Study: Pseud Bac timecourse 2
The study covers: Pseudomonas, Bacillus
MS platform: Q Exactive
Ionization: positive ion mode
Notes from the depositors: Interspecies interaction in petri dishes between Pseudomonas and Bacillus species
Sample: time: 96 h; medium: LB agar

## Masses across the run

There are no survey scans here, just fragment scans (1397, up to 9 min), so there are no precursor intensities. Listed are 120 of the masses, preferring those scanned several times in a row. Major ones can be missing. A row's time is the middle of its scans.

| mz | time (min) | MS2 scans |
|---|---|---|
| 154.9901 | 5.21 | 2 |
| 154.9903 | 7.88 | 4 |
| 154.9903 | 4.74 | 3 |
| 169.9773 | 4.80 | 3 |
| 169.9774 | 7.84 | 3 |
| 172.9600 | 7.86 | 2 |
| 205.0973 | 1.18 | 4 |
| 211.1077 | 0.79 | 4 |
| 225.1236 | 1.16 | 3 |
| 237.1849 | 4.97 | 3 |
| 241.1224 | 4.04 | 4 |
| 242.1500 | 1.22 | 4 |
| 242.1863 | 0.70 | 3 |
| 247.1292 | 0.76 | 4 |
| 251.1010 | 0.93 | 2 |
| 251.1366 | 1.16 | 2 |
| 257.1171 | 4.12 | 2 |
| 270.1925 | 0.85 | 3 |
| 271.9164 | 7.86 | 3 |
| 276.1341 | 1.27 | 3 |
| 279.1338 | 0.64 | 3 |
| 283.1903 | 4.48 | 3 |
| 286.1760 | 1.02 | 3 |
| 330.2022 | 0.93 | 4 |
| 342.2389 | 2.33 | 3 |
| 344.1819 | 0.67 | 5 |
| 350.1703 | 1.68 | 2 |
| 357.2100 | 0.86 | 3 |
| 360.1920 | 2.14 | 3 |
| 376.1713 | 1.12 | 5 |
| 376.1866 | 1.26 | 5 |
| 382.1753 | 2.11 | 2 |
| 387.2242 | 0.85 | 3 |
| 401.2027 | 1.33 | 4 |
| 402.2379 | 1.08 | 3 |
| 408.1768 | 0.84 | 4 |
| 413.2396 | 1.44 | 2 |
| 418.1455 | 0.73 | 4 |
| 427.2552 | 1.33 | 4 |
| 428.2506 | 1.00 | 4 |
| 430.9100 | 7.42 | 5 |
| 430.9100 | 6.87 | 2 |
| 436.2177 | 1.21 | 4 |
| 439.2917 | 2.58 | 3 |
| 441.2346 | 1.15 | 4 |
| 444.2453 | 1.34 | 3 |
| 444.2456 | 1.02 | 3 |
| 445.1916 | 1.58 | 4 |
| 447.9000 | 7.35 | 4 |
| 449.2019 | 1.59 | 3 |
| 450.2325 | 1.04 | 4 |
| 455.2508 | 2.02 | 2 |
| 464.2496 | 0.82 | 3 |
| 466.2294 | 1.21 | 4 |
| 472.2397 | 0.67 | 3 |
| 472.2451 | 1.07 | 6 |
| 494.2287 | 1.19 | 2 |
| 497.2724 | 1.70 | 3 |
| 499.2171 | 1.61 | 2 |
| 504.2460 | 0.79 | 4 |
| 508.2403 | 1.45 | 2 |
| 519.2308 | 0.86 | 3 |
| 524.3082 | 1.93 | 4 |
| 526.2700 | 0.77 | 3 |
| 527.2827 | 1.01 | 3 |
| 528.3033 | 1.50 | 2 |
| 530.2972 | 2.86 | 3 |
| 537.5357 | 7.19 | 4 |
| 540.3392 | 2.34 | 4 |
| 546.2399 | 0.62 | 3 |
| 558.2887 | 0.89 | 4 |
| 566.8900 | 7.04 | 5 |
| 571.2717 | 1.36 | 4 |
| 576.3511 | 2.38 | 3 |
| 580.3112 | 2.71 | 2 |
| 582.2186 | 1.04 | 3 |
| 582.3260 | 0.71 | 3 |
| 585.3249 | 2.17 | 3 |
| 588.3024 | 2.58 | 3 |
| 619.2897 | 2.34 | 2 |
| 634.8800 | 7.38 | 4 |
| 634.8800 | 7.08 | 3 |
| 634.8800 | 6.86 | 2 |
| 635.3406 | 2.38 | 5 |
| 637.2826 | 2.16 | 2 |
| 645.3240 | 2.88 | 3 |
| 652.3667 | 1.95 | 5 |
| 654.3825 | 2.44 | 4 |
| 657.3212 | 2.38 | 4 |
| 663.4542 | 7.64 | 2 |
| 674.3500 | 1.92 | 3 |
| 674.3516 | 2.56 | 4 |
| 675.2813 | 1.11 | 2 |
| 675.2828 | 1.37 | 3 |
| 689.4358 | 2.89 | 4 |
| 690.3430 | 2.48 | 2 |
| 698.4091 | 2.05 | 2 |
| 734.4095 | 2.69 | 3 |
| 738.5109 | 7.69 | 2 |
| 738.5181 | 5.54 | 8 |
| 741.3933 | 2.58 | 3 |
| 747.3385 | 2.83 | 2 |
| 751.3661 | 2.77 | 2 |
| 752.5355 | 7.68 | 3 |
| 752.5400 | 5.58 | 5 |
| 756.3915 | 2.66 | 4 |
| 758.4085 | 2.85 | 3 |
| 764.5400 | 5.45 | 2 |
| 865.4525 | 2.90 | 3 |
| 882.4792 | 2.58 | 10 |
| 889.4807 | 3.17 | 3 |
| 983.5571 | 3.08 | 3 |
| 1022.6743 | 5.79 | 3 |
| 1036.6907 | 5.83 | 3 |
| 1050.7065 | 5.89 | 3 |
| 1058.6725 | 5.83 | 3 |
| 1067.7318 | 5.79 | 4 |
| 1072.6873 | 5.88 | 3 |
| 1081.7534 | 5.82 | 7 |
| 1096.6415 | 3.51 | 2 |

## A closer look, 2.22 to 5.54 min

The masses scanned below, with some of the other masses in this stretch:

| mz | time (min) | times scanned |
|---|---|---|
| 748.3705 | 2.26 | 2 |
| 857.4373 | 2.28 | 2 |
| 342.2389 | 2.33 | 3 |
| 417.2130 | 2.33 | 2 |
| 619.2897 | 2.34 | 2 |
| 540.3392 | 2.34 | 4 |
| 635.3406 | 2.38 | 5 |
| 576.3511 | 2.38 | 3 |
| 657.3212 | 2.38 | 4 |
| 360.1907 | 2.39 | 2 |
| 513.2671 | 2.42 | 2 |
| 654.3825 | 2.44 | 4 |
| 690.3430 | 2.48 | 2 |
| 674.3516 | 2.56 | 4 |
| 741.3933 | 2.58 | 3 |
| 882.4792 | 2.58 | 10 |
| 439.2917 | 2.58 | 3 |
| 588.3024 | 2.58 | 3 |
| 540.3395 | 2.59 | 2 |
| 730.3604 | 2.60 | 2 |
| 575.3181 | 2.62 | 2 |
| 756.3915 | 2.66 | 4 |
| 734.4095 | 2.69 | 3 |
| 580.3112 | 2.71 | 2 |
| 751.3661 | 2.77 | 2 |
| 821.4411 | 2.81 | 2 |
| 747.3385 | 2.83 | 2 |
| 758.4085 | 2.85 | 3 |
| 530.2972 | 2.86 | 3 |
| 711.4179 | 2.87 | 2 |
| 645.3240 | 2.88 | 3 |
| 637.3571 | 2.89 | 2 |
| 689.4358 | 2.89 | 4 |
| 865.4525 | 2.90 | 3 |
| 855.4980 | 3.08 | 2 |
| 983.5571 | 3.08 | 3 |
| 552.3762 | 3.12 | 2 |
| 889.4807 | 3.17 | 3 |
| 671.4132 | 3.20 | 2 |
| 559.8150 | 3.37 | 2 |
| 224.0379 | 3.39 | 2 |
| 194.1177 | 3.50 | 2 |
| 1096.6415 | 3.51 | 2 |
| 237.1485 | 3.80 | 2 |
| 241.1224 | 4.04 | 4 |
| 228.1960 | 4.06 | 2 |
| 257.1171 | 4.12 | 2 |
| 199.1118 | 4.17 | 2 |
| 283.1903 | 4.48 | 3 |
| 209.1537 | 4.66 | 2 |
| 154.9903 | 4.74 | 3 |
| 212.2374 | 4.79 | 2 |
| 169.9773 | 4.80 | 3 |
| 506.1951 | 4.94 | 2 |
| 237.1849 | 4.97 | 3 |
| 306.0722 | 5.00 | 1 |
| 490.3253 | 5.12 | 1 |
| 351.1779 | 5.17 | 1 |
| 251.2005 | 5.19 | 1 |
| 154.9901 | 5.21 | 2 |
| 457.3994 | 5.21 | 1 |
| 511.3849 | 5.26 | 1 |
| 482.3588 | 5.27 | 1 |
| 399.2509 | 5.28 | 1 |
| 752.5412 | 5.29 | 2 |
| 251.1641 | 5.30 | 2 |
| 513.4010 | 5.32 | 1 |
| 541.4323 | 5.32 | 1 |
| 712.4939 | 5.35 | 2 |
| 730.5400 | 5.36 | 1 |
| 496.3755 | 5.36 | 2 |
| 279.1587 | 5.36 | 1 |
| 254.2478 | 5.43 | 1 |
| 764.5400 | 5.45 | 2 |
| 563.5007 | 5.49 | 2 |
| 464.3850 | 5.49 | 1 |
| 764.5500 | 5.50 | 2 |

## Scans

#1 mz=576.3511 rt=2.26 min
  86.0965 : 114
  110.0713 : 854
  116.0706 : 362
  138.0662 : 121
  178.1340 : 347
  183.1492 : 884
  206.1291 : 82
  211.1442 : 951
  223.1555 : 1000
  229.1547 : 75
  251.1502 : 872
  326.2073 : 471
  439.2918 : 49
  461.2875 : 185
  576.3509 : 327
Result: C28H46N7O6+; most likely C28H45N7O6 as [M+H]+. No structure assigned. Confidence 1.00.
Annotated peaks: 86.0965: C5H12N+ | 110.0713: C5H8N3+ | 116.0706: C5H10NO2+ | 138.0662: C6H8N3O+ | 178.1340: C10H16N3+ | 183.1492: C10H19N2O+ | 206.1291: C11H16N3O+ | 211.1442: C11H19N2O2+ | 223.1555: C11H19N4O+ | 229.1547: C11H21N2O3+ | 251.1502: C12H19N4O2+ | 326.2073: C16H28N3O4+ | 439.2918: C22H39N4O5+ | 461.2875: C23H37N6O4+ | 576.3509: C28H46N7O6+ (precursor)

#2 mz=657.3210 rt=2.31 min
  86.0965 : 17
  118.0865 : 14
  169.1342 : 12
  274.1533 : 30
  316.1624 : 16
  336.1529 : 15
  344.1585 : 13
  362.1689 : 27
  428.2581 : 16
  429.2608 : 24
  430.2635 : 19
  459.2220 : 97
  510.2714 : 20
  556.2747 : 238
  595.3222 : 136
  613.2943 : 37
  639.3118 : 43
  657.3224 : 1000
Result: C30H46N6NaO9+; most likely C30H46N6O9 as [M+Na]+. No structure assigned. Confidence 0.98.
Annotated peaks: 86.0965: C5H12N+ | 118.0865: C5H12NO2+ | 169.1342: C9H17N2O+ | 274.1533: C13H21N3NaO2+ | 344.1585: C16H23N3NaO4+ | 362.1689: C16H25N3NaO5+ | 430.2635: C17H37N5NaO6+ | 459.2220: C21H32N4NaO6+ | 556.2747: C26H39N5NaO7+ | 595.3222: C29H44N6NaO6+ loss of CH2O3 | 613.2943: C28H42N6NaO8+ loss of C2H4O | 639.3118: C30H44N6NaO8+ loss of H2O | 657.3224: C30H46N6NaO9+ (precursor)
Chance of each structure for C30H46N6O9 [M+Na]+: CC(C)CC(NC(=O)C1CCCN1C(=O)C1CCC(=O)N1)C(=O)N1CCCC1C(=O)N1CCCC1C(=O)NC(C(=O)O)C(C)O (in silico) (13%) | CCC(C)C(NC(=O)C1CCCN1C(=O)C1CCC(=O)N1)C(=O)N1CCCC1C(=O)N1CCCC1C(=O)NC(C(=O)O)C(C)O (in silico) (7%) | something else (80%)

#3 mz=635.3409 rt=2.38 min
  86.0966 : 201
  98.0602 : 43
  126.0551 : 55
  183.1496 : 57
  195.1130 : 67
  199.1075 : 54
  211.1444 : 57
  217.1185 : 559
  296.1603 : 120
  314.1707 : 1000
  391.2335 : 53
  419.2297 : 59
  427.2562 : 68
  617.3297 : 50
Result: Elutes with scan 2, and together they fit one molecule, C30H46N6O9, as [M+Na]+ there and [M+H]+ here. The ion is then C30H47N6O9+.
Annotated peaks: 86.0966: C5H12N+ | 98.0602: C5H8NO+ | 126.0551: C6H8NO2+ | 183.1496: C10H19N2O+ | 195.1130: C10H15N2O2+ | 199.1075: C9H15N2O3+ | 211.1444: C11H19N2O2+ | 217.1185: C9H17N2O4+ | 296.1603: C14H22N3O4+ | 314.1707: C14H24N3O5+ | 419.2297: C21H31N4O5+ | 427.2562: C20H35N4O6+ | 617.3297: C30H45N6O8+ loss of H2O
Chance of each structure for C30H46N6O9 [M+H]+: CC(C)CC(NC(=O)C1CCCN1C(=O)C1CCC(=O)N1)C(=O)N1CCCC1C(=O)N1CCCC1C(=O)NC(C(=O)O)C(C)O (in silico) (13%) | CCC(C)C(NC(=O)C1CCCN1C(=O)C1CCC(=O)N1)C(=O)N1CCCC1C(=O)N1CCCC1C(=O)NC(C(=O)O)C(C)O (in silico) (3%) | something else (84%)

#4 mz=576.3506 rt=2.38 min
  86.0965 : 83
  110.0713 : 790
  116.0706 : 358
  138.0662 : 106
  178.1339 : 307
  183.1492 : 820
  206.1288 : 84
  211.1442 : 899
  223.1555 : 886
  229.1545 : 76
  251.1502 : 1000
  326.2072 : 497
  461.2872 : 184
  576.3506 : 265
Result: C28H46N7O6+; most likely C28H45N7O6 as [M+H]+. No structure assigned. Confidence 1.00. Likely class: Polypeptides.
Annotated peaks: 86.0965: C5H12N+ | 110.0713: C5H8N3+ | 116.0706: C5H10NO2+ | 138.0662: C6H8N3O+ | 178.1339: C10H16N3+ | 183.1492: C10H19N2O+ | 206.1288: C11H16N3O+ | 211.1442: C11H19N2O2+ | 223.1555: C11H19N4O+ | 229.1545: C11H21N2O3+ | 251.1502: C12H19N4O2+ | 326.2072: C16H28N3O4+ | 461.2872: C23H37N6O4+ | 576.3506: C28H46N7O6+ (precursor)

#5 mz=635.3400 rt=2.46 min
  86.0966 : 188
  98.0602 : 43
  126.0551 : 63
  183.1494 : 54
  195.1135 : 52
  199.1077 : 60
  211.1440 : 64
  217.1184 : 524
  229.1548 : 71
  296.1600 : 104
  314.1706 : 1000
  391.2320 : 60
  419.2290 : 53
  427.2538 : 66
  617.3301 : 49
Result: Comes out with scan 2, and the two masses fit one molecule, C30H46N6O9, as [M+Na]+ there and [M+H]+ here. The ion is then C30H47N6O9+.
Annotated peaks: 86.0966: C5H12N+ | 98.0602: C5H8NO+ | 126.0551: C6H8NO2+ | 183.1494: C10H19N2O+ | 195.1135: C10H15N2O2+ | 199.1077: C9H15N2O3+ | 211.1440: C11H19N2O2+ | 217.1184: C9H17N2O4+ | 229.1548: C11H21N2O3+ | 296.1600: C14H22N3O4+ | 314.1706: C14H24N3O5+ | 391.2320: C19H35O8+ | 427.2538: C20H35N4O6+ | 617.3301: C30H45N6O8+ loss of H2O
Chance of each structure for C30H46N6O9 [M+H]+: CC(C)CC(NC(=O)C1CCCN1C(=O)C1CCC(=O)N1)C(=O)N1CCCC1C(=O)N1CCCC1C(=O)NC(C(=O)O)C(C)O (in silico) (13%) | CCC(C)C(NC(=O)C1CCCN1C(=O)C1CCC(=O)N1)C(=O)N1CCCC1C(=O)N1CCCC1C(=O)NC(C(=O)O)C(C)O (in silico) (3%) | something else (84%)

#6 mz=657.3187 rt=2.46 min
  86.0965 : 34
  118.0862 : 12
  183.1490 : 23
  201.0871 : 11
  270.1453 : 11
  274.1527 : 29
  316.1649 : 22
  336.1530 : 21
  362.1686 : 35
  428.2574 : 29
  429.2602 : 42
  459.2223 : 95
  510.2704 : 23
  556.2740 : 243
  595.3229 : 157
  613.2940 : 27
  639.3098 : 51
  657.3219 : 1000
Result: C30H46N6NaO9+; most likely C30H46N6O9 as [M+Na]+. No structure assigned. Confidence 0.96.
Annotated peaks: 86.0965: C5H12N+ | 118.0862: C5H12NO2+ | 183.1490: C10H19N2O+ | 201.0871: C8H13N2O4+ | 270.1453: C12H20N3O4+ | 274.1527: C13H21N3NaO2+ | 556.2740: C26H39N5NaO7+ | 595.3229: C29H44N6NaO6+ loss of CH2O3 | 613.2940: C28H42N6NaO8+ loss of C2H4O | 639.3098: C30H44N6NaO8+ loss of H2O | 657.3219: C30H46N6NaO9+ (precursor)
Chance of each structure for C30H46N6O9 [M+Na]+: CC(C)CC(NC(=O)C1CCCN1C(=O)C1CCC(=O)N1)C(=O)N1CCCC1C(=O)N1CCCC1C(=O)NC(C(=O)O)C(C)O (in silico) (13%) | CCC(C)C(NC(=O)C1CCCN1C(=O)C1CCC(=O)N1)C(=O)N1CCCC1C(=O)N1CCCC1C(=O)NC(C(=O)O)C(C)O (in silico) (7%) | something else (80%)

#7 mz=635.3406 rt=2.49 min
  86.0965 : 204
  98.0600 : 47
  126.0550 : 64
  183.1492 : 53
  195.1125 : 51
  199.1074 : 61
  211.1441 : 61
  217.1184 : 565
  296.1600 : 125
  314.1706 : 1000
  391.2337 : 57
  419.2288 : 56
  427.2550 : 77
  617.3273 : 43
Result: Elutes with scan 2, and together they fit one molecule, C30H46N6O9, as [M+Na]+ there and [M+H]+ here. That would make the ion C30H47N6O9+.
Annotated peaks: 86.0965: C5H12N+ | 98.0600: C5H8NO+ | 126.0550: C6H8NO2+ | 183.1492: C10H19N2O+ | 195.1125: C10H15N2O2+ | 199.1074: C9H15N2O3+ | 211.1441: C11H19N2O2+ | 217.1184: C9H17N2O4+ | 296.1600: C14H22N3O4+ | 314.1706: C14H24N3O5+ | 427.2550: C20H35N4O6+ | 617.3273: C30H45N6O8+ loss of H2O
Chance of each structure for C30H46N6O9 [M+H]+: CC(C)CC(NC(=O)C1CCCN1C(=O)C1CCC(=O)N1)C(=O)N1CCCC1C(=O)N1CCCC1C(=O)NC(C(=O)O)C(C)O (in silico) (13%) | CCC(C)C(NC(=O)C1CCCN1C(=O)C1CCC(=O)N1)C(=O)N1CCCC1C(=O)N1CCCC1C(=O)NC(C(=O)O)C(C)O (in silico) (3%) | something else (84%)

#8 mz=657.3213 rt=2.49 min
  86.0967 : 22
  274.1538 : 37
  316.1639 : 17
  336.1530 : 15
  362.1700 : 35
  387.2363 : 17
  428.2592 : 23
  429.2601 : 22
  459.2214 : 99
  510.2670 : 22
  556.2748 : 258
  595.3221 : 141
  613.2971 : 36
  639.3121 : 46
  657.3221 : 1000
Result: C30H46N6NaO9+; most likely C30H46N6O9 as [M+Na]+. No structure assigned. Confidence 0.99. Likely class: Polypeptides.
Annotated peaks: 86.0967: C5H12N+ | 316.1639: C15H23N3NaO3+ | 595.3221: C29H44N6NaO6+ loss of CH2O3 | 639.3121: C30H44N6NaO8+ loss of H2O | 657.3221: C30H46N6NaO9+ (precursor)
Chance of each structure for C30H46N6O9 [M+Na]+: CC(C)CC(NC(=O)C1CCCN1C(=O)C1CCC(=O)N1)C(=O)N1CCCC1C(=O)N1CCCC1C(=O)NC(C(=O)O)C(C)O (in silico) (13%) | CCC(C)C(NC(=O)C1CCCN1C(=O)C1CCC(=O)N1)C(=O)N1CCCC1C(=O)N1CCCC1C(=O)NC(C(=O)O)C(C)O (in silico) (7%) | something else (80%)

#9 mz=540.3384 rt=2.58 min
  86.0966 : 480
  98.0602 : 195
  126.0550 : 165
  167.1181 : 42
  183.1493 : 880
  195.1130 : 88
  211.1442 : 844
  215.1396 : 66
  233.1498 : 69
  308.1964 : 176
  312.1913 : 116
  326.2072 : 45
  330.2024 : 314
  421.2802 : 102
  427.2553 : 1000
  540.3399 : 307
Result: C26H46N5O7+; most likely C26H45N5O7 as [M+H]+. No structure assigned. Confidence 1.00.
Annotated peaks: 86.0966: C5H12N+ | 98.0602: C5H8NO+ | 126.0550: C6H8NO2+ | 167.1181: C9H15N2O+ | 183.1493: C10H19N2O+ | 195.1130: C10H15N2O2+ | 211.1442: C11H19N2O2+ | 215.1396: C10H19N2O3+ | 233.1498: C10H21N2O4+ | 308.1964: C16H26N3O3+ | 312.1913: C15H26N3O4+ | 326.2072: C16H28N3O4+ | 330.2024: C15H28N3O5+ | 421.2802: C22H37N4O4+ | 427.2553: C20H35N4O6+ | 540.3399: C26H46N5O7+ (precursor)
Chance of each structure for C26H45N5O7 [M+H]+: CCC(C)C(N)C(=O)N1CCCC1C(=O)N1CCCC1C(=O)NC(CC(C)C)C(=O)NC(C(=O)O)C(C)O (46%) | CCC(C)C(N)C(=O)N1CCCC1C(=O)N1CCCC1C(=O)NC(C(=O)NC(C(=O)O)C(C)O)C(C)CC (in silico) (4%) | CC(C)CC(N)C(=O)N1CCCC1C(=O)N1CCCC1C(=O)NC(CC(C)C)C(=O)NC(C(=O)O)C(C)O (in silico) (3%) | something else (47%)

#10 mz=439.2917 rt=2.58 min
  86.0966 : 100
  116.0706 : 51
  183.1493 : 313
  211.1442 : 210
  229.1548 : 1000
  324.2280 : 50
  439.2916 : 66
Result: C22H39N4O5+; most likely C22H38N4O5 as [M+H]+. No structure assigned. Confidence 0.94. Likely class: Polypeptides.
Annotated peaks: 86.0966: C5H12N+ | 116.0706: C5H10NO2+ | 183.1493: C10H19N2O+ | 211.1442: C11H19N2O2+ | 229.1548: C11H21N2O3+ | 324.2280: C17H30N3O3+ | 439.2916: C22H39N4O5+ (precursor)
Chance of each structure for C22H38N4O5 [M+H]+: CC(C)CC(N)C(=O)N1CCCC1C(=O)N1CCCC1C(=O)NC(CC(C)C)C(=O)O (13%) | CCC(C)C(N)C(=O)N1CCCC1C(=O)N1CCCC1C(=O)NC(CC(C)C)C(=O)O (in silico) (6%) | CCC(C)C(N)C(=O)N1CCCC1C(=O)N1CCCC1C(=O)NC(C(=O)O)C(C)CC (in silico) (5%) | CCC(C)C(NC(=O)C1CCCN1C(=O)C1CCCN1C(=O)C(N)CC(C)C)C(=O)O (in silico) (4%) | something else (72%)

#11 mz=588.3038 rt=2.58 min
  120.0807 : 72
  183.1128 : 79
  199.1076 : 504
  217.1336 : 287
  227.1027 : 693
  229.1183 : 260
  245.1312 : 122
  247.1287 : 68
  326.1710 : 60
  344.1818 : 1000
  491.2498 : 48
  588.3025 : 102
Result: C29H42N5O8+; most likely C29H41N5O8 as [M+H]+. No structure assigned. Confidence 0.98.
Annotated peaks: 120.0807: C8H10N+ | 183.1128: C9H15N2O2+ | 199.1076: C9H15N2O3+ | 217.1336: C13H17N2O+ | 227.1027: C10H15N2O4+ | 229.1183: C10H17N2O4+ | 247.1287: C10H19N2O5+ | 326.1710: C15H24N3O5+ | 344.1818: C15H26N3O6+ | 491.2498: C24H35N4O7+ loss of C5H7NO | 588.3025: C29H42N5O8+ (precursor)
Chance of each structure for C29H41N5O8 [M+H]+: CC(C)C(NC(=O)C(CCC(=O)O)NC(=O)C1CCCN1C(=O)C(Cc1ccccc1)NC(=O)C1CCCN1)C(=O)O (in silico) (18%) | CC(C)C(NC(=O)C(CCC(=O)O)NC(=O)C1CCCN1C(=O)C1CCCN1C(=O)C(N)Cc1ccccc1)C(=O)O (in silico) (3%) | something else (79%)

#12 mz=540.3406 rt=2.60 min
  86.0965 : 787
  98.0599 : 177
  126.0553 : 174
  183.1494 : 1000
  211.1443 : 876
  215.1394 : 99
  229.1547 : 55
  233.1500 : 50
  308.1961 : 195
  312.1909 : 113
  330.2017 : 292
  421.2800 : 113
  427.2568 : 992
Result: C26H46N5O7+; most likely C26H45N5O7 as [M+H]+. No structure assigned. Confidence 1.00.
Annotated peaks: 86.0965: C5H12N+ | 98.0599: C5H8NO+ | 126.0553: C6H8NO2+ | 183.1494: C10H19N2O+ | 211.1443: C11H19N2O2+ | 215.1394: C10H19N2O3+ | 229.1547: C11H21N2O3+ | 233.1500: C10H21N2O4+ | 308.1961: C16H26N3O3+ | 312.1909: C15H26N3O4+ | 330.2017: C15H28N3O5+ | 421.2800: C22H37N4O4+
Chance of each structure for C26H45N5O7 [M+H]+: CCC(C)C(N)C(=O)N1CCCC1C(=O)N1CCCC1C(=O)NC(CC(C)C)C(=O)NC(C(=O)O)C(C)O (46%) | CCC(C)C(N)C(=O)N1CCCC1C(=O)N1CCCC1C(=O)NC(C(=O)NC(C(=O)O)C(C)O)C(C)CC (in silico) (4%) | CC(C)CC(N)C(=O)N1CCCC1C(=O)N1CCCC1C(=O)NC(CC(C)C)C(=O)NC(C(=O)O)C(C)O (in silico) (3%) | something else (47%)

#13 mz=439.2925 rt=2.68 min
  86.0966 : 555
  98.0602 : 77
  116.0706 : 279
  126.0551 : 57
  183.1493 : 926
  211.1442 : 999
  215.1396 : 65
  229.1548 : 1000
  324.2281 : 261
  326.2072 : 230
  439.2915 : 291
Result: C22H39N4O5+; most likely C22H38N4O5 as [M+H]+. No structure assigned. Confidence 1.00.
Annotated peaks: 86.0966: C5H12N+ | 98.0602: C5H8NO+ | 116.0706: C5H10NO2+ | 126.0551: C6H8NO2+ | 183.1493: C10H19N2O+ | 211.1442: C11H19N2O2+ | 215.1396: C10H19N2O3+ | 229.1548: C11H21N2O3+ | 324.2281: C17H30N3O3+ | 326.2072: C16H28N3O4+ | 439.2915: C22H39N4O5+ (precursor)
Chance of each structure for C22H38N4O5 [M+H]+: CC(C)CC(N)C(=O)N1CCCC1C(=O)NC(CC(C)C)C(=O)N1CCCC1C(=O)O (in silico) (7%) | CCC(C)C(N)C(=O)N1CCCC1C(=O)NC(CC(C)C)C(=O)N1CCCC1C(=O)O (in silico) (4%) | CCC(C)C(NC(=O)C1CCCN1C(=O)C(N)CC(C)C)C(=O)N1CCCC1C(=O)O (in silico) (3%) | something else (86%)

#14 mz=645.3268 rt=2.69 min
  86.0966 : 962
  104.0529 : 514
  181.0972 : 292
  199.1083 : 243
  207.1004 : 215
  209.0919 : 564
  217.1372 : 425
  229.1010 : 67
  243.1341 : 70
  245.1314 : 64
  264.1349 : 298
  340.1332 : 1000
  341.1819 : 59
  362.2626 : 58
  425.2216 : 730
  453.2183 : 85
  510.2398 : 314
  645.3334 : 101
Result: C28H49N6O9S+; most likely C28H48N6O9S as [M+H]+. No structure assigned. Confidence 0.91.
Annotated peaks: 86.0966: C5H12N+ | 104.0529: C4H10NS+ | 181.0972: C9H13N2O2+ | 199.1083: C9H15N2O3+ | 207.1004: C10H13N3O2+• | 209.0919: C10H13N2O3+ | 217.1372: C10H21N2OS+ | 243.1341: C11H19N2O4+ | 245.1314: C11H21N2O2S+ | 264.1349: C13H18N3O3+ | 362.2626: C21H36N3S+ | 645.3334: C28H49N6O9S+ (precursor)

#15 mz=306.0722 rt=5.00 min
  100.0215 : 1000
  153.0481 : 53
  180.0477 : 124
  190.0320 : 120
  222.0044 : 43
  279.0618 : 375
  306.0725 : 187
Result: C14H16N3OS2+; most likely C14H15N3OS2 as [M+H]+. No structure assigned. Confidence 0.74.
Annotated peaks: 100.0215: C4H6NS+ | 153.0481: C7H9N2S+ | 180.0477: C9H10NOS+ | 190.0320: C10H8NOS+ | 222.0044: C10H8NOS2+ loss of C4H8N2 | 279.0618: C13H15N2OS2+ loss of HCN | 306.0725: C14H16N3OS2+ (precursor)
Chance of each structure for C14H15N3OS2 [M+H]+: CN1C(C#N)CSC1C1CSC(c2ccccc2O)=N1 (in silico) (16%) | something else (84%)

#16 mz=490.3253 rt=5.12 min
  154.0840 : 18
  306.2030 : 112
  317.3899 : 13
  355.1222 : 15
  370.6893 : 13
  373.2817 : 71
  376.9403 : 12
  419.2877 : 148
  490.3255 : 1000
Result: C25H45N3NaO5+; most likely C25H45N3O5 as [M+Na]+. No structure assigned. Confidence 0.77.
Annotated peaks: 154.0840: C6H13NNaO2+ | 373.2817: C21H38N2NaO2+ | 419.2877: C22H40N2NaO4+ loss of C3H5NO | 490.3255: C25H45N3NaO5+ (precursor)

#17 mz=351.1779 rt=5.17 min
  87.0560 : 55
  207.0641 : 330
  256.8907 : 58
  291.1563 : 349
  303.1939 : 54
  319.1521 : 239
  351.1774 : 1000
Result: Tentative composition C17H28NaO6+. Confidence 0.81.
Annotated peaks: 291.1563: C15H24NaO4+ loss of C2H4O2 | 319.1521: C16H24NaO5+ loss of CH4O | 351.1774: C17H28NaO6+ (precursor)

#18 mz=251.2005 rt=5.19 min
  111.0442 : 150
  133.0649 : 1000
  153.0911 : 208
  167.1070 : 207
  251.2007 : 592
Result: Ion formula C16H27O2+; adduct and structure open. Confidence 1.00.
Annotated peaks: 111.0442: C6H7O2+ | 133.0649: C9H9O+ | 153.0911: C9H13O2+ loss of C7H14 | 167.1070: C10H15O2+ loss of C6H12 | 251.2007: C16H27O2+ (precursor)

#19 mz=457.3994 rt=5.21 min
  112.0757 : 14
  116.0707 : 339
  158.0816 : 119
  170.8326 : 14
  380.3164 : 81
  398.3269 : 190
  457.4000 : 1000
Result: Ion formula C26H53N2O4+; adduct and structure open. Confidence 0.99.
Annotated peaks: 112.0757: C6H10NO+ | 116.0707: C5H10NO2+ | 158.0816: C7H12NO3+ | 380.3164: C23H42NO3+ | 398.3269: C23H44NO4+ loss of C3H9N | 457.4000: C26H53N2O4+ (precursor)

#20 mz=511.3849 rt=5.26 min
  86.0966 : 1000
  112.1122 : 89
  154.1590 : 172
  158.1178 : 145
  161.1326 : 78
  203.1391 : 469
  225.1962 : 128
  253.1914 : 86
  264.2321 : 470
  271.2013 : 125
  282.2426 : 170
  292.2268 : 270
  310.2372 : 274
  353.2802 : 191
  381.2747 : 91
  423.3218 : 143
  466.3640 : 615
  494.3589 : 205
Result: Ion formula C27H51N4O5+; adduct and structure open. Confidence 0.99.
Annotated peaks: 86.0966: C5H12N+ | 112.1122: C7H14N+ | 154.1590: C10H20N+ | 158.1178: C8H16NO2+ | 161.1326: C12H17+ | 203.1391: C9H19N2O3+ | 225.1962: C13H25N2O+ | 253.1914: C14H25N2O2+ | 264.2321: C17H30NO+ | 271.2013: C14H27N2O3+ | 282.2426: C17H32NO2+ | 292.2268: C18H30NO2+ | 310.2372: C18H32NO3+ | 353.2802: C20H37N2O3+ | 381.2747: C21H37N2O4+ | 423.3218: C24H43N2O4+ loss of C3H8N2O | 466.3640: C26H48N3O4+ loss of CH3NO | 494.3589: C27H48N3O5+ loss of NH3

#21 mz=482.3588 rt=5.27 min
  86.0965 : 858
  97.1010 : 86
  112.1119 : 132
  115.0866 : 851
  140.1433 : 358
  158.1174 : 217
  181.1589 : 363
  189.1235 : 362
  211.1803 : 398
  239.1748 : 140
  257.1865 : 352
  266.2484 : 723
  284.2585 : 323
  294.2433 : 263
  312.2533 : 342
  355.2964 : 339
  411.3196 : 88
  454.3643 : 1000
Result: C26H48N3O5+; most likely C26H47N3O5 as [M+H]+. No structure assigned. Confidence 0.92.
Annotated peaks: 86.0965: C5H12N+ | 97.1010: C7H13+ | 112.1119: C7H14N+ | 115.0866: C5H11N2O+ | 140.1433: C9H18N+ | 158.1174: C8H16NO2+ | 181.1589: C12H21O+ | 189.1235: C8H17N2O3+ | 211.1803: C12H23N2O+ | 239.1748: C13H23N2O2+ | 257.1865: C13H25N2O3+ | 266.2484: C17H32NO+ | 284.2585: C17H34NO2+ | 294.2433: C18H32NO2+ | 312.2533: C18H34NO3+ | 355.2964: C20H39N2O3+ | 454.3643: C25H48N3O4+ loss of CO

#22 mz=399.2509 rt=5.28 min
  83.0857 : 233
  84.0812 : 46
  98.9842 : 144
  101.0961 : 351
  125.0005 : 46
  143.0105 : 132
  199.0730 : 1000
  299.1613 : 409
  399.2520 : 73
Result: Putatively Tri(butoxyethyl)phosphate (C18H39O7P, [M+H]+): CCCCOCCOP(=O)(OCCOCCCC)OCCOCCCC.
Annotated peaks: 83.0857: C6H11+ | 98.9842: H4O4P+ | 101.0961: C6H13O+ (piece *CCOCCCC) | 125.0005: C2H6O4P+ | 143.0105: C2H8O5P+ | 199.0730: C6H16O5P+ | 299.1613: C12H28O6P+ (piece *OP(=O)(OCCOCCCC)OCCOCCCC) | 399.2520: C18H40O7P+ (precursor)

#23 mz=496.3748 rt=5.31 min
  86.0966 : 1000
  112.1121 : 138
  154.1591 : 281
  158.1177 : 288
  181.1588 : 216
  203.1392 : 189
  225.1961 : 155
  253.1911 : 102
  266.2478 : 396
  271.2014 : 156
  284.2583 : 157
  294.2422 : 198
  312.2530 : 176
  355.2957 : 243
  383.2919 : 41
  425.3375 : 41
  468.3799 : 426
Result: C27H50N3O5+; most likely C27H49N3O5 as [M+H]+. No structure assigned. Confidence 1.00. Likely class: Peptidomimetics.
Annotated peaks: 86.0966: C5H12N+ | 112.1121: C7H14N+ | 154.1591: C10H20N+ | 158.1177: C8H16NO2+ | 181.1588: C12H21O+ | 203.1392: C9H19N2O3+ | 225.1961: C13H25N2O+ | 253.1911: C14H25N2O2+ | 266.2478: C17H32NO+ | 271.2014: C14H27N2O3+ | 284.2583: C17H34NO2+ | 294.2422: C18H32NO2+ | 312.2530: C18H34NO3+ | 355.2957: C20H39N2O3+ | 383.2919: C21H39N2O4+ | 425.3375: C24H45N2O4+ loss of C3H5NO | 468.3799: C26H50N3O4+ loss of CO
Chance of each structure for C27H49N3O5 [M+H]+: CCCCCCCCCC1CC(=O)NC(CC(C)C)C(=O)NC(CC(C)C)C(=O)NC(C)C(=O)O1 (in silico) (14%) | CCCCCCCCCC1CC(=O)NC(CC(C)C)C(=O)NC(C)C(=O)NC(CC(C)C)C(=O)O1 (in silico) (3%) | something else (83%)

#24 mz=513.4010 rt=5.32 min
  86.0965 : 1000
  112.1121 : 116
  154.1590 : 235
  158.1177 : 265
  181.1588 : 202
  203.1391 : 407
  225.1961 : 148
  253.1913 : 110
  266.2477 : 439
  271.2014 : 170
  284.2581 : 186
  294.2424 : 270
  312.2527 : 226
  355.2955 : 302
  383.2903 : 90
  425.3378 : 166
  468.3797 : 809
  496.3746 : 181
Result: Elutes with scan 23, and together they fit one molecule, C27H49N3O5, as [M+H]+ there and [M+NH4]+ here. That would make the ion C27H53N4O5+.
Annotated peaks: 86.0965: C5H12N+ | 112.1121: C7H14N+ | 154.1590: C10H20N+ | 158.1177: C8H16NO2+ | 181.1588: C12H21O+ | 203.1391: C9H19N2O3+ | 225.1961: C13H25N2O+ | 253.1913: C14H25N2O2+ | 266.2477: C17H32NO+ | 271.2014: C14H27N2O3+ | 284.2581: C17H34NO2+ | 294.2424: C18H32NO2+ | 312.2527: C18H34NO3+ | 355.2955: C20H39N2O3+ | 383.2903: C21H39N2O4+ | 425.3378: C24H45N2O4+ loss of C3H8N2O | 468.3797: C26H50N3O4+ loss of CH3NO | 496.3746: C27H50N3O5+ loss of NH3

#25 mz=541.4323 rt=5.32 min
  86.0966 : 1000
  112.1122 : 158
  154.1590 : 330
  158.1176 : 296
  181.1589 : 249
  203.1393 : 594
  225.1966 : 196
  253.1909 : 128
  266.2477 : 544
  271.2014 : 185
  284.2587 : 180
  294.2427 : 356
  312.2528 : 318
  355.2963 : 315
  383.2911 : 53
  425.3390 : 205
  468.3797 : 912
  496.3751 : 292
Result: C29H57N4O5+; most likely C29H53N3O5 as [M+NH4]+. No structure assigned. Confidence 0.91.
Annotated peaks: 86.0966: C5H12N+ | 112.1122: C7H14N+ | 154.1590: C10H20N+ | 158.1176: C8H16NO2+ | 181.1589: C12H21O+ | 203.1393: C9H19N2O3+ | 225.1966: C13H25N2O+ | 253.1909: C14H25N2O2+ | 266.2477: C17H32NO+ | 271.2014: C14H27N2O3+ | 284.2587: C17H34NO2+ | 294.2427: C18H32NO2+ | 312.2528: C18H34NO3+ | 355.2963: C20H39N2O3+ | 383.2911: C21H39N2O4+ | 425.3390: C24H45N2O4+ | 468.3797: C26H50N3O4+ loss of C3H7NO | 496.3751: C27H50N3O5+ loss of C2H7N

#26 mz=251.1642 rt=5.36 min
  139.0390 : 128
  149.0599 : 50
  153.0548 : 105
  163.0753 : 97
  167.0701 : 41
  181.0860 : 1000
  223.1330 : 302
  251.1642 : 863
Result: Ion formula C15H23O3+; adduct and structure open. Confidence 0.99.
Annotated peaks: 139.0390: C7H7O3+ | 149.0599: C9H9O2+ | 153.0548: C8H9O3+ loss of C7H14 | 163.0753: C10H11O2+ loss of C5H12O | 167.0701: C9H11O3+ loss of C6H12 | 181.0860: C10H13O3+ loss of C5H10 | 223.1330: C13H19O3+ loss of C2H4 | 251.1642: C15H23O3+ (precursor)

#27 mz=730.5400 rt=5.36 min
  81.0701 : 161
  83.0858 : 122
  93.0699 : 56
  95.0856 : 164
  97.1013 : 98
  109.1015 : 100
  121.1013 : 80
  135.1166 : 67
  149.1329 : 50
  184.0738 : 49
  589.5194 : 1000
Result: PE 35:2, C40H76NO8P, [M+H]+; phosphatidylethanolamine by its class-specific fragments.
Annotated peaks: 81.0701: C6H9+ | 83.0858: C6H11+ | 93.0699: C7H9+ | 95.0856: C7H11+ | 97.1013: C7H13+ | 109.1015: C8H13+ | 121.1013: C9H13+ | 135.1166: C10H15+ | 149.1329: C11H17+ | 589.5194: C38H69O4+

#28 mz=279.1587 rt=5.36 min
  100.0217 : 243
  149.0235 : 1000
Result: C16H23O4+; most likely C16H22O4 as [M+H]+. No structure assigned. Confidence 0.95.
Annotated peaks: 149.0235: C8H5O3+
Chance of each structure for C16H22O4 [M+H]+: Diisobutyl phthalate, CC(C)COC(=O)c1ccccc1C(=O)OCC(C)C (26%) | Dibutyl phthalate, CCCCOC(=O)c1ccccc1C(=O)OCCCC (6%) | Octyl hydrogen phthalate, CCCCCCCCOC(=O)c1ccccc1C(=O)O (5%) | something else (63%)

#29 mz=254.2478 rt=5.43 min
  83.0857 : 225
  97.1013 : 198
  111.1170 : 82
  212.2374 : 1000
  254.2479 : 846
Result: Ion formula C16H32NO+; adduct and structure open. Confidence 0.96.
Annotated peaks: 83.0857: C6H11+ | 97.1013: C7H13+ | 111.1170: C8H15+ | 212.2374: C14H30N+ loss of C2H2O | 254.2479: C16H32NO+ (precursor)

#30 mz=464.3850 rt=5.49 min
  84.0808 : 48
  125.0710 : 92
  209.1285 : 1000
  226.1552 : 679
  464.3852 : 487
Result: Ion formula C27H50N3O3+; adduct and structure open. Confidence 0.97.
Annotated peaks: 84.0808: C5H10N+ | 125.0710: C6H9N2O+ | 209.1285: C11H17N2O2+ | 226.1552: C11H20N3O2+ | 464.3852: C27H50N3O3+ (precursor)

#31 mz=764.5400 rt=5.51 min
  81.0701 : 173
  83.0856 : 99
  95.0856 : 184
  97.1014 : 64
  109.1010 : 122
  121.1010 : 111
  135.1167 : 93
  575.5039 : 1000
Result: PG 34:2, C40H75O10P, [M+NH4]+; phosphatidylglycerol (or its isomer BMP) by its class-specific fragments.
Annotated peaks: 81.0701: C6H9+ | 83.0856: C6H11+ | 95.0856: C7H11+ | 97.1014: C7H13+ | 109.1010: C8H13+ | 121.1010: C9H13+ | 135.1167: C10H15+ | 575.5039: C37H67O4+

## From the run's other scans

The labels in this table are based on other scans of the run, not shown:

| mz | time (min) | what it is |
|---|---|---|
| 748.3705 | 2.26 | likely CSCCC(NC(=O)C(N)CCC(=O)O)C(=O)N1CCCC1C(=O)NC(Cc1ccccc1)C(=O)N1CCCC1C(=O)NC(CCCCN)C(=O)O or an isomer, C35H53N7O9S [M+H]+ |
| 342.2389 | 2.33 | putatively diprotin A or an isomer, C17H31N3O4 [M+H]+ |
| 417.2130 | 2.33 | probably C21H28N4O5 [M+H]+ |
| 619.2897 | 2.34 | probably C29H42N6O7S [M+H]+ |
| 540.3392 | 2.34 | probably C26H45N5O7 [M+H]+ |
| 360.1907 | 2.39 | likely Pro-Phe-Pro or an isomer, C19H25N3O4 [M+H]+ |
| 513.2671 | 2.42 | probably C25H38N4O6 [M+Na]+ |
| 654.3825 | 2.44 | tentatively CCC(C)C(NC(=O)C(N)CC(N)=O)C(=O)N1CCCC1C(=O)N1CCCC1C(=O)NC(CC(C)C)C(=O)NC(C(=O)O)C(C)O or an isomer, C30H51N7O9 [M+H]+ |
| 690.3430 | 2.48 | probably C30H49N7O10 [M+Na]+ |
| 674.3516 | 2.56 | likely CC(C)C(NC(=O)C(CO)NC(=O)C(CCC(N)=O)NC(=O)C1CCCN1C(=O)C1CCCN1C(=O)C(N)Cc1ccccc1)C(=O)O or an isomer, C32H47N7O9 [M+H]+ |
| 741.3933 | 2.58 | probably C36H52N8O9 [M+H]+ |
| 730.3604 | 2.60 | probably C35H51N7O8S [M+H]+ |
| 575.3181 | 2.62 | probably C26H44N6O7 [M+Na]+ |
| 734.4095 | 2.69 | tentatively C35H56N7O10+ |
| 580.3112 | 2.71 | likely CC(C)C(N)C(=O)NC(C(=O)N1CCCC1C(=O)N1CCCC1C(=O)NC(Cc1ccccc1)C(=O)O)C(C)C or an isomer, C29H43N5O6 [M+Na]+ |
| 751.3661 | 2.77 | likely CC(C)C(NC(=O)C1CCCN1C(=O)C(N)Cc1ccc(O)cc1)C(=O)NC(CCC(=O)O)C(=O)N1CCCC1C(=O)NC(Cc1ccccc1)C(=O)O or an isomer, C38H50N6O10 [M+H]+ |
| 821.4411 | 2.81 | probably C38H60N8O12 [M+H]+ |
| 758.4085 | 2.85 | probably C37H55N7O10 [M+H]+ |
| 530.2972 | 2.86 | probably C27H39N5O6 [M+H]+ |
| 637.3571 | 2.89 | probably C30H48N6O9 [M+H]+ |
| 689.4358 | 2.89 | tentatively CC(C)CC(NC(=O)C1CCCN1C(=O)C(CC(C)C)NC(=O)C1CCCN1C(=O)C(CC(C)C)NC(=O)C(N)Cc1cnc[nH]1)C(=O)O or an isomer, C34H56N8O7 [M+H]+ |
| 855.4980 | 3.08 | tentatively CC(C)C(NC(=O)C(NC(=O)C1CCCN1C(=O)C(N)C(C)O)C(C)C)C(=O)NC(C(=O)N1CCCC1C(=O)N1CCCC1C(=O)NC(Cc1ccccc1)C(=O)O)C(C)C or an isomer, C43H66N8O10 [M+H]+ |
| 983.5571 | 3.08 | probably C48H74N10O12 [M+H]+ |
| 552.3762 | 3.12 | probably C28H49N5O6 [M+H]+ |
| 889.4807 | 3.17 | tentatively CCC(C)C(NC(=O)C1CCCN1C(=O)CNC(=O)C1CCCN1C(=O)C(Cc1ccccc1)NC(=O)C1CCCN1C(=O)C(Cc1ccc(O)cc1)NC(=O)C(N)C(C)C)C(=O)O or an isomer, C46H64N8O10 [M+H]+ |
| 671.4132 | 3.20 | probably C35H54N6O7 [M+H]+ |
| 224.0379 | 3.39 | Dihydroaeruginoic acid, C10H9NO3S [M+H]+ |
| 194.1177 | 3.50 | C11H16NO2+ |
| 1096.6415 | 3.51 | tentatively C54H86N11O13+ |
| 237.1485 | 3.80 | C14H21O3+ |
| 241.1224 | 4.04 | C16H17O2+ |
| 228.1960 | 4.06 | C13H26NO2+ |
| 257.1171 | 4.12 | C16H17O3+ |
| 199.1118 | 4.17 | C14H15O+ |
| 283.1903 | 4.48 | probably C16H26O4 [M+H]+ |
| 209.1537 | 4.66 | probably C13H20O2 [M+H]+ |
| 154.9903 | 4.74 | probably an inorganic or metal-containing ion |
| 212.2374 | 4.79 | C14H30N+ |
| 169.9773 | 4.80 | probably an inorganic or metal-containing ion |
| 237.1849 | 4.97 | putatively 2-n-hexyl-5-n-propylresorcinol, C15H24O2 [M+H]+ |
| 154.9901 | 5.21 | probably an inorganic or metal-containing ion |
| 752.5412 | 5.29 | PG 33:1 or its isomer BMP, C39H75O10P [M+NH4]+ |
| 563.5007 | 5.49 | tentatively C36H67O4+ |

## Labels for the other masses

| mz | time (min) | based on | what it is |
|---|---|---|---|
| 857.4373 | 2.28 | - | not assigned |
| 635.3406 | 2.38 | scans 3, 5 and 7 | probably C30H46N6O9 [M+H]+ |
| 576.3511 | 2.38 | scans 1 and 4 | probably C28H45N7O6 [M+H]+ |
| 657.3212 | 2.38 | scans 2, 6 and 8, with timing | probably [M+Na]+ of the molecule that gives 635.3406 (C30H46N6O9) |
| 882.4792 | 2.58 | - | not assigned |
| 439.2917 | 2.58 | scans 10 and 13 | probably C22H38N4O5 [M+H]+ |
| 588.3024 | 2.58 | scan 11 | probably C29H41N5O8 [M+H]+ |
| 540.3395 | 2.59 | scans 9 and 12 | probably C26H45N5O7 [M+H]+ |
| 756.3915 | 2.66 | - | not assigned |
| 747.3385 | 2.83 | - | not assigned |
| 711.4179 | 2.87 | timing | probably [M+Na]+ of the molecule that gives 689.4358 (C34H56N8O7) |
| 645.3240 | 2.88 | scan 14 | probably C28H48N6O9S [M+H]+ |
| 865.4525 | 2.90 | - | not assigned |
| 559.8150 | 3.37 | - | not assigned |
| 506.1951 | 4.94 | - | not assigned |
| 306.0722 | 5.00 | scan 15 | probably C14H15N3OS2 [M+H]+ |
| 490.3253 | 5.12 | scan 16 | probably C25H45N3O5 [M+Na]+ |
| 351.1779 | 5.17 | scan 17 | tentatively C17H28NaO6+ |
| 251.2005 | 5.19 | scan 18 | C16H27O2+ |
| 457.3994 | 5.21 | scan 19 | C26H53N2O4+ |
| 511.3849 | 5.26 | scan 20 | C27H51N4O5+ |
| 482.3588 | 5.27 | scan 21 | probably C26H47N3O5 [M+H]+ |
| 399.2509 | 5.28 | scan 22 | putatively Tri(butoxyethyl)phosphate, C18H39O7P [M+H]+, usually a lab contaminant |
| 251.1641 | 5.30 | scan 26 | C15H23O3+ |
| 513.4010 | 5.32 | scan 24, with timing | probably [M+NH4]+ of the molecule that gives 496.3755 (C27H49N3O5) |
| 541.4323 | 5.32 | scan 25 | probably C29H53N3O5 [M+NH4]+ |
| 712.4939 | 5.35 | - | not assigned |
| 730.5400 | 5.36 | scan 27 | PE 35:2, C40H76NO8P [M+H]+ |
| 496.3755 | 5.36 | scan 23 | probably C27H49N3O5 [M+H]+ |
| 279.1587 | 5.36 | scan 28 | probably C16H22O4 [M+H]+ |
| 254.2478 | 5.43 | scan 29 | C16H32NO+ |
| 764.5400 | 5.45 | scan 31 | PG 34:2 or its isomer BMP, C40H75O10P [M+NH4]+ |
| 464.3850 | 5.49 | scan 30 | C27H50N3O3+ |
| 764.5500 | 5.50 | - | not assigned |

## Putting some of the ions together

- At 2.38 min, 2 masses probably come from one molecule, C30H46N6O9: 635.3406 [M+H]+ and 657.3212 [M+Na]+.
- At 2.89 min, 2 masses probably come from one molecule, tentatively CC(C)CC(NC(=O)C1CCCN1C(=O)C(CC(C)C)NC(=O)C1CCCN1C(=O)C(CC(C)C)NC(=O)C(N)Cc1cnc[nH]1)C(=O)O or an isomer (C34H56N8O7): 689.4358 [M+H]+ and 711.4179 [M+Na]+.
- At 5.36 min, 2 masses probably come from one molecule, C27H49N3O5: 496.3755 [M+H]+ and 513.4010 [M+NH4]+.